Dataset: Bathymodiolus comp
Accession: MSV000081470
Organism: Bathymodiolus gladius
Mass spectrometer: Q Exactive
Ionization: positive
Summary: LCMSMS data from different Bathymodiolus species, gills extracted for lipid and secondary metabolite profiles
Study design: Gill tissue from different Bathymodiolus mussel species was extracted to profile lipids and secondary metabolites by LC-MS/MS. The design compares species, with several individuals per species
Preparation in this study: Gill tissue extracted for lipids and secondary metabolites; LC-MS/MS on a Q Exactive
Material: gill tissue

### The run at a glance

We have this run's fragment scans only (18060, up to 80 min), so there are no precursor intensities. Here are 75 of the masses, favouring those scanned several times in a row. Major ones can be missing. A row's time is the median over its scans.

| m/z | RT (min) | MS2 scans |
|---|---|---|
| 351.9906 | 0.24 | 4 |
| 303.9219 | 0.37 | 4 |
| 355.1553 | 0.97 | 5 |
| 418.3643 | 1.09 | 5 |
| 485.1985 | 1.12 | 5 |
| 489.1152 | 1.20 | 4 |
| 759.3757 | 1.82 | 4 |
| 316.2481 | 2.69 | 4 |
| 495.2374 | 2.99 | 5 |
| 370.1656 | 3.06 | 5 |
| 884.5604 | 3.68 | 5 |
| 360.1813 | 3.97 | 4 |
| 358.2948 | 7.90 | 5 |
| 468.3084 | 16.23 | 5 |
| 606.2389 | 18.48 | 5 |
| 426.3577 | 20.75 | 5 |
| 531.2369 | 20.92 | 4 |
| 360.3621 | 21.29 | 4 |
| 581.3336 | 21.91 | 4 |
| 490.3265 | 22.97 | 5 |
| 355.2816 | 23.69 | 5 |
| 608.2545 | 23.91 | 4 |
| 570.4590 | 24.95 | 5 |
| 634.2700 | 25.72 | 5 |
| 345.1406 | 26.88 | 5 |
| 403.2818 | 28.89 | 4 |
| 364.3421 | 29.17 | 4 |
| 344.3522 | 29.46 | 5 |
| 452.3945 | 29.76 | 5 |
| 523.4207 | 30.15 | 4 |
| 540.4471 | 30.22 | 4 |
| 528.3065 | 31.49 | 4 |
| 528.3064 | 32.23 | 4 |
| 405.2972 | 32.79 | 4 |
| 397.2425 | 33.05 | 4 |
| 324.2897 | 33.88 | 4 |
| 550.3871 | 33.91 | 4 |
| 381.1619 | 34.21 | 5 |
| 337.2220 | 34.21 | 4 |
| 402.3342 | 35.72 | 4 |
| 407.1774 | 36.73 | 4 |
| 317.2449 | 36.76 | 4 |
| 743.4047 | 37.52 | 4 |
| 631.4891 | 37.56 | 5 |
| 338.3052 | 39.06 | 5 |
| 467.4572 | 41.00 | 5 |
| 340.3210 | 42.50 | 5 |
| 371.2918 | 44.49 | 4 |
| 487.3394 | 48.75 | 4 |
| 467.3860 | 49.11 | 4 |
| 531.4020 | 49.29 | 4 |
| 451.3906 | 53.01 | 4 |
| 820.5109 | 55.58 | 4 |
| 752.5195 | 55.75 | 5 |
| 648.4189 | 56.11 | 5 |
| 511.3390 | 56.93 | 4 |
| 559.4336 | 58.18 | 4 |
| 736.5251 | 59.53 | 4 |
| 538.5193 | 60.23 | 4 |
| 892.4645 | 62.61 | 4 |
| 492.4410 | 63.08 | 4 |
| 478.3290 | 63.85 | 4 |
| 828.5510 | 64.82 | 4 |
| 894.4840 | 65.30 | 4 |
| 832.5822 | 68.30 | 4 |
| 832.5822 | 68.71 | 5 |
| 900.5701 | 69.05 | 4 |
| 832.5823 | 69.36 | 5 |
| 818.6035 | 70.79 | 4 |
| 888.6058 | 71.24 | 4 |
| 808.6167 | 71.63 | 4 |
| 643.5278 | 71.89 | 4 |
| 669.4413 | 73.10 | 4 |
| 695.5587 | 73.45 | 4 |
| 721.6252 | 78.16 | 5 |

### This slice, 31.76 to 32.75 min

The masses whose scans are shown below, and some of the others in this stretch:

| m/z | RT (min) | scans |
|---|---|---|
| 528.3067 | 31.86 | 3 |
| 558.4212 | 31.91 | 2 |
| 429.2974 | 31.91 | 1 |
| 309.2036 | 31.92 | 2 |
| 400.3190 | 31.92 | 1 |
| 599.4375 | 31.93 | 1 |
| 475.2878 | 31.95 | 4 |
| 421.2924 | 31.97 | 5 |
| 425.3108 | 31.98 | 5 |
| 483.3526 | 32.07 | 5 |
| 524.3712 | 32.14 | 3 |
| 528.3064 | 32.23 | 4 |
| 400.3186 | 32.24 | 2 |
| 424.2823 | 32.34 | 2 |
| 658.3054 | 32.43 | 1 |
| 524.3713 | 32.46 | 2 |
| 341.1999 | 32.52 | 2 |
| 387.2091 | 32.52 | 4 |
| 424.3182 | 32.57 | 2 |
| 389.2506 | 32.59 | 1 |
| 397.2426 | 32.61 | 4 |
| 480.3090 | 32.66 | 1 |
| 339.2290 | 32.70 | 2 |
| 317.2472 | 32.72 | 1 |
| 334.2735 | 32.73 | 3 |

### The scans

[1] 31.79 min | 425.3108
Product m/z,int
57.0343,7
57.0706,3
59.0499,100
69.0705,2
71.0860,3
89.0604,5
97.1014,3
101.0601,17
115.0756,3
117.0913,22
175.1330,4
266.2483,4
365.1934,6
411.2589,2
[M+H]+ of C21H44O8, probably PPG (7), CC(O)COC(C)COC(C)COC(C)COC(C)COC(C)COC(C)CO. Class: Organooxygen compounds.
Assigned peaks: m/z 117.0913 C6H13O2+; m/z 101.0601 C5H9O2+; m/z 89.0604 C4H9O2+; m/z 59.0499 C3H7O+; m/z 57.0343 C3H5O+
Chance of each structure for C21H44O8 [M+H]+: 0.71 PPG (7), CC(O)COC(C)COC(C)COC(C)COC(C)COC(C)COC(C)CO; 0.29 not listed

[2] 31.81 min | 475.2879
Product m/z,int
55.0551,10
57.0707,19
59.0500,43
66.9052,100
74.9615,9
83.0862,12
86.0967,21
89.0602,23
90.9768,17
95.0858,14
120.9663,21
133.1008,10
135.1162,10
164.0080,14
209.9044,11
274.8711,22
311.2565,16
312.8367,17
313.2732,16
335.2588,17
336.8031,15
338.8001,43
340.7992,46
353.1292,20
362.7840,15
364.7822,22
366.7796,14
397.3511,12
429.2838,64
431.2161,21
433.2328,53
Mass differences fit CH2O2 to 429.2838. Small ions: 95.0858 C7H11+, 89.0602 C4H9O2+, 86.0967 C5H12N+, 83.0862 C6H11+.

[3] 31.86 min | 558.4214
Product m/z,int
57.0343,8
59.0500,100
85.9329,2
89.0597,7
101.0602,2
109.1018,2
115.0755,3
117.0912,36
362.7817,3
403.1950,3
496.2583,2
[M+NH4]+ of C27H56O10; best candidate, uncertain: PPG (9), CC(O)COC(C)COC(C)COC(C)COC(C)COC(C)COC(C)COC(C)COC(C)CO. Class: Organooxygen compounds.
Assigned peaks: m/z 117.0912 C6H13O2+; m/z 89.0597 C4H9O2+; m/z 59.0500 C3H7O+; m/z 57.0343 C3H5O+
Chance of each structure for C27H56O10 [M+NH4]+: 0.58 PPG (9), CC(O)COC(C)COC(C)COC(C)COC(C)COC(C)COC(C)COC(C)COC(C)CO; 0.42 not listed

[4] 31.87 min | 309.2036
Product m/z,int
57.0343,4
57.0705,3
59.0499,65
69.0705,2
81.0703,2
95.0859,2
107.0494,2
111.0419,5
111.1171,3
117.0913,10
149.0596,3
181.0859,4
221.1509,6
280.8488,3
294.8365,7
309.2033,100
[M+Na]+ of C16H30O4; best candidate, uncertain: 2,2,4-Trimethyl-1,3-pentadienol diisobutyrate, CC(C)C(=O)OCC(C)(C)C(OC(=O)C(C)C)C(C)C.
Assigned peaks: m/z 309.2033 C16H30NaO4+ precursor; m/z 221.1509 C12H22NaO2+; m/z 117.0913 C6H13O2+; m/z 111.1171 C8H15+; m/z 111.0419 C4H8NaO2+; m/z 59.0499 C3H7O+; m/z 57.0705 C4H9+; m/z 57.0343 C3H5O+
Chance of each structure for C16H30O4 [M+Na]+: 0.52 2,2,4-Trimethyl-1,3-pentadienol diisobutyrate, CC(C)C(=O)OCC(C)(C)C(OC(=O)C(C)C)C(C)C; 0.48 not listed

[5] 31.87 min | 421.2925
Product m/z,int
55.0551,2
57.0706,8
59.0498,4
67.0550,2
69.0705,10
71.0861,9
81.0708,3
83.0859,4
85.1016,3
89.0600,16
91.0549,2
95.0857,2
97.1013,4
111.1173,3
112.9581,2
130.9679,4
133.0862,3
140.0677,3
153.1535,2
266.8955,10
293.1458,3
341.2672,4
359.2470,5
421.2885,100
Small ions: 133.0862 C6H13O3+, 111.1173 C8H15+, 97.1013 C7H13+, 95.0857 C7H11+, 91.0549 C7H7+, 89.0600 C4H9O2+, 85.1016 C6H13+, 83.0859 C6H11+, 71.0861 C5H11+, 69.0705 C5H9+, 59.0498 C3H7O+.

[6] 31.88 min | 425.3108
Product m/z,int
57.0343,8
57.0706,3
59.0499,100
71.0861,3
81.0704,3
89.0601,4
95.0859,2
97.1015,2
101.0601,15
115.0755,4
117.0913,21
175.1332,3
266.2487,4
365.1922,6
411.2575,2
[M+H]+ of C21H44O8, probably PPG (7), CC(O)COC(C)COC(C)COC(C)COC(C)COC(C)COC(C)CO. Class: Organooxygen compounds.
Assigned peaks: m/z 117.0913 C6H13O2+; m/z 101.0601 C5H9O2+; m/z 89.0601 C4H9O2+; m/z 59.0499 C3H7O+; m/z 57.0343 C3H5O+
Chance of each structure for C21H44O8 [M+H]+: 0.71 PPG (7), CC(O)COC(C)COC(C)COC(C)COC(C)COC(C)COC(C)CO; 0.29 not listed

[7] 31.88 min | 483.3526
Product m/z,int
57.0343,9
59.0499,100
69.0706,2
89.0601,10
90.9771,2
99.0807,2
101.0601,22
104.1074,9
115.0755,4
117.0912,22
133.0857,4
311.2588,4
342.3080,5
Likely PPG (8), CC(O)COC(C)COC(C)COC(C)COC(C)COC(C)COC(C)COC(C)CO or a close isomer (C24H50O9, [M+H]+). Class: Organooxygen compounds.
Assigned peaks: m/z 133.0857 C6H13O3+; m/z 117.0912 C6H13O2+; m/z 101.0601 C5H9O2+; m/z 89.0601 C4H9O2+; m/z 59.0499 C3H7O+; m/z 57.0343 C3H5O+
Chance of each structure for C24H50O9 [M+H]+: 0.21 PPG (8), CC(O)COC(C)COC(C)COC(C)COC(C)COC(C)COC(C)COC(C)CO; 0.12 CC(O)COC(C)COC(C)COC(C)COCC(C)OCC(C)OCC(C)OCC(C)O; 0.67 not listed

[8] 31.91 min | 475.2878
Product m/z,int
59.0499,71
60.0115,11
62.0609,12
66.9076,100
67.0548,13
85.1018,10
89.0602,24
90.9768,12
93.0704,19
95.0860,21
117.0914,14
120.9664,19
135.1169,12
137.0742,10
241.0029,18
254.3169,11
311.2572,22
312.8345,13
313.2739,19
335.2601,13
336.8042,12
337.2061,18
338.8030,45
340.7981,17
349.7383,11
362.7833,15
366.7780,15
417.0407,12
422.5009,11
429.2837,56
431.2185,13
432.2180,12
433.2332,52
Mass differences fit CH2O2 to 429.2837. Small ions: 135.1169 C10H15+, 117.0914 C6H13O2+, 95.0860 C7H11+, 93.0704 C7H9+, 89.0602 C4H9O2+, 85.1018 C6H13+, 67.0548 C5H7+.

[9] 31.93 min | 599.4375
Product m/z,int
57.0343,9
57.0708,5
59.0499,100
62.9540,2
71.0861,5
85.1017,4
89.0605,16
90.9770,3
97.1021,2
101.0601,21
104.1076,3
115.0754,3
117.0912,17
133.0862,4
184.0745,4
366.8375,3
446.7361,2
[M+H]+ of C30H62O11; a weak lead is CC(O)COC(C)COC(C)COC(C)COC(C)COCC(C)OCC(C)OCC(C)OCC(C)OCC(C)O or something close to it. Class: Organooxygen compounds.
Assigned peaks: m/z 117.0912 C6H13O2+; m/z 101.0601 C5H9O2+; m/z 89.0605 C4H9O2+; m/z 71.0861 C5H11+; m/z 59.0499 C3H7O+; m/z 57.0708 C4H9+; m/z 57.0343 C3H5O+

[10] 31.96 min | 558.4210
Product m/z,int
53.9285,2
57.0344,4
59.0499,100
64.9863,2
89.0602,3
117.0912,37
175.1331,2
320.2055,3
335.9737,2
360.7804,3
[M+NH4]+ of C27H56O10; best candidate, uncertain: PPG (9), CC(O)COC(C)COC(C)COC(C)COC(C)COC(C)COC(C)COC(C)COC(C)CO. Class: Organooxygen compounds.
Assigned peaks: m/z 117.0912 C6H13O2+; m/z 59.0499 C3H7O+; m/z 57.0344 C3H5O+
Chance of each structure for C27H56O10 [M+NH4]+: 0.58 PPG (9), CC(O)COC(C)COC(C)COC(C)COC(C)COC(C)COC(C)COC(C)COC(C)CO; 0.42 not listed

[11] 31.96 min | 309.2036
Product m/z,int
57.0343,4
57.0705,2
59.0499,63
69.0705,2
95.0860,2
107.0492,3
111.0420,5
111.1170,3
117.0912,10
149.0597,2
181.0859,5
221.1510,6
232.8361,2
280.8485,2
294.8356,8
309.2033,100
[M+Na]+ of C16H30O4; best candidate, uncertain: 2,2,4-Trimethyl-1,3-pentadienol diisobutyrate, CC(C)C(=O)OCC(C)(C)C(OC(=O)C(C)C)C(C)C.
Assigned peaks: m/z 309.2033 C16H30NaO4+ precursor; m/z 221.1510 C12H22NaO2+; m/z 117.0912 C6H13O2+; m/z 111.1170 C8H15+; m/z 111.0420 C4H8NaO2+; m/z 107.0492 C7H7O+; m/z 59.0499 C3H7O+; m/z 57.0343 C3H5O+
Chance of each structure for C16H30O4 [M+Na]+: 0.52 2,2,4-Trimethyl-1,3-pentadienol diisobutyrate, CC(C)C(=O)OCC(C)(C)C(OC(=O)C(C)C)C(C)C; 0.48 not listed

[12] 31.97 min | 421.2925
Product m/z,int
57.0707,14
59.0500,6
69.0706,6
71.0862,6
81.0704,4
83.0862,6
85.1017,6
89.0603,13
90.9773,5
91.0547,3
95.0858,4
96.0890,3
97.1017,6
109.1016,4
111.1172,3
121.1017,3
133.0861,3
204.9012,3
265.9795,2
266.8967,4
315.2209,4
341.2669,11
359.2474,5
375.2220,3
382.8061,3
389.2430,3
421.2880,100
Small ions: 133.0861 C6H13O3+, 121.1017 C9H13+, 111.1172 C8H15+, 109.1016 C8H13+, 97.1017 C7H13+, 95.0858 C7H11+, 91.0547 C7H7+, 89.0603 C4H9O2+, 85.1017 C6H13+, 83.0862 C6H11+, 81.0704 C6H9+, 71.0862 C5H11+, 69.0706 C5H9+.

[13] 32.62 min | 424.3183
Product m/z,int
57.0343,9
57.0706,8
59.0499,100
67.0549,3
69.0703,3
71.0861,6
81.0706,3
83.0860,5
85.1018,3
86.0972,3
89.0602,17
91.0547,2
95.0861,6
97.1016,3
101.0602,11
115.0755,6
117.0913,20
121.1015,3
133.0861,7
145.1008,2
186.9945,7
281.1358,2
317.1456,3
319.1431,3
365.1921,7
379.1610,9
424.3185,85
Small ions: 133.0861 C6H13O3+, 117.0913 C6H13O2+, 115.0755 C6H11O2+, 101.0602 C5H9O2+, 95.0861 C7H11+, 89.0602 C4H9O2+, 83.0860 C6H11+, 71.0861 C5H11+.

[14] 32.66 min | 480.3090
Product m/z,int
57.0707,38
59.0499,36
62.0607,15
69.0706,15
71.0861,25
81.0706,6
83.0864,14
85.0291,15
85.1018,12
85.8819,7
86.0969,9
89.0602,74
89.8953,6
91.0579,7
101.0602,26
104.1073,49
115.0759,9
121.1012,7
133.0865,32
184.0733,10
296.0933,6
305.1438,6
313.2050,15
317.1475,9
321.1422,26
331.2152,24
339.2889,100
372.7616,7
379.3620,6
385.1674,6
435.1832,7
The ion is C23H47NO7P+. Class: Glycerophospholipids.
Assigned peaks: m/z 331.2152 C20H29NO3+•; m/z 313.2050 C20H27NO2+•; m/z 184.0733 C5H15NO4P+; m/z 133.0865 C6H13O3+; m/z 121.1012 C9H13+; m/z 115.0759 C6H11O2+; m/z 104.1073 C5H14NO+; m/z 101.0602 C5H9O2+; m/z 89.0602 C4H9O2+; m/z 86.0969 C5H12N+; m/z 85.1018 C6H13+; m/z 85.0291 C4H5O2+; m/z 83.0864 C6H11+; m/z 81.0706 C6H9+; m/z 71.0861 C5H11+; m/z 69.0706 C5H9+; m/z 62.0607 C2H8NO+; m/z 59.0499 C3H7O+; m/z 57.0707 C4H9+

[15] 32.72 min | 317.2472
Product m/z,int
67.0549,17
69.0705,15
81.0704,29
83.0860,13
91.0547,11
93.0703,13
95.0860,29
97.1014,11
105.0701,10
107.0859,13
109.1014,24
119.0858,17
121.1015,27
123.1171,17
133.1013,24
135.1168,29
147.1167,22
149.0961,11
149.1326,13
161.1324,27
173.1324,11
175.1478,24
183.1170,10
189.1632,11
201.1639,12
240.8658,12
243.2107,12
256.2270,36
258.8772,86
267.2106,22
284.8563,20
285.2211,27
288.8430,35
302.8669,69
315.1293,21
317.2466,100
Mass differences fit CH4O to 285.2211. Small ions: 149.1326 C11H17+, 149.0961 C10H13O+, 135.1168 C10H15+, 133.1013 C10H13+, 123.1171 C9H15+, 121.1015 C9H13+, 119.0858 C9H11+, 109.1014 C8H13+, 107.0859 C8H11+, 105.0701 C8H9+, 97.1014 C7H13+, 95.0860 C7H11+, 93.0703 C7H9+, 91.0547 C7H7+, 83.0860 C6H11+, 81.0704 C6H9+, 69.0705 C5H9+, 67.0549 C5H7+.

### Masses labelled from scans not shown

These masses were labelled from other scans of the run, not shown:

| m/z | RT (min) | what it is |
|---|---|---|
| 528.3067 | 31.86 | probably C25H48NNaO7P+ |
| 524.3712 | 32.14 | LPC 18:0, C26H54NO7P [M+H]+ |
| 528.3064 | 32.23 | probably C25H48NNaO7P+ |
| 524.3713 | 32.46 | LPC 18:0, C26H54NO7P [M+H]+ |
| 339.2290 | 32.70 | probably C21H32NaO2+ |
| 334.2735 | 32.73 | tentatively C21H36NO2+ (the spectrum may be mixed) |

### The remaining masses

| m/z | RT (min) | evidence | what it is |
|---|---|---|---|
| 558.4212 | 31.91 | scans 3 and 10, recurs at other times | tentatively PPG (9), C27H56O10 [M+NH4]+, usually a lab contaminant (perhaps background, or a peak's tail) |
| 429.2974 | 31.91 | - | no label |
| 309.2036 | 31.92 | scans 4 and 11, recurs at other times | tentatively 2,2,4-Trimethyl-1,3-pentadienol diisobutyrate, C16H30O4 [M+Na]+, usually a lab contaminant (perhaps background, or a peak's tail) |
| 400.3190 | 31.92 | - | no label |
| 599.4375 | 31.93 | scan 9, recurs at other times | tentatively CC(O)COC(C)COC(C)COC(C)COC(C)COCC(C)OCC(C)OCC(C)OCC(C)OCC(C)O or an isomer, C30H62O11 [M+H]+, usually a lab contaminant (perhaps background, or a peak's tail) |
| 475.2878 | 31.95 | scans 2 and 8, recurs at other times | no label (perhaps background, or a peak's tail) |
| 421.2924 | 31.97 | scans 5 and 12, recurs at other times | no label (perhaps background, or a peak's tail) |
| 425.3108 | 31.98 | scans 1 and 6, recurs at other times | likely PPG (7), C21H44O8 [M+H]+, usually a lab contaminant (perhaps background, or a peak's tail) |
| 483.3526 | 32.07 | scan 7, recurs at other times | likely PPG (8) or an isomer, C24H50O9 [M+H]+, usually a lab contaminant (perhaps background, or a peak's tail) |
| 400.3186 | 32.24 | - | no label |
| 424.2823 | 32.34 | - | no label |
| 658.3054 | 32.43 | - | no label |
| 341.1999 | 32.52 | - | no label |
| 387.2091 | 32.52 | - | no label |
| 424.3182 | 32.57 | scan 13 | no label |
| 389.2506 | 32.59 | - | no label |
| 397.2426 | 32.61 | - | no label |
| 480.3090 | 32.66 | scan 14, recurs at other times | C23H47NO7P+ (perhaps background, or a peak's tail) |
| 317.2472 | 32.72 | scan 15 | no label |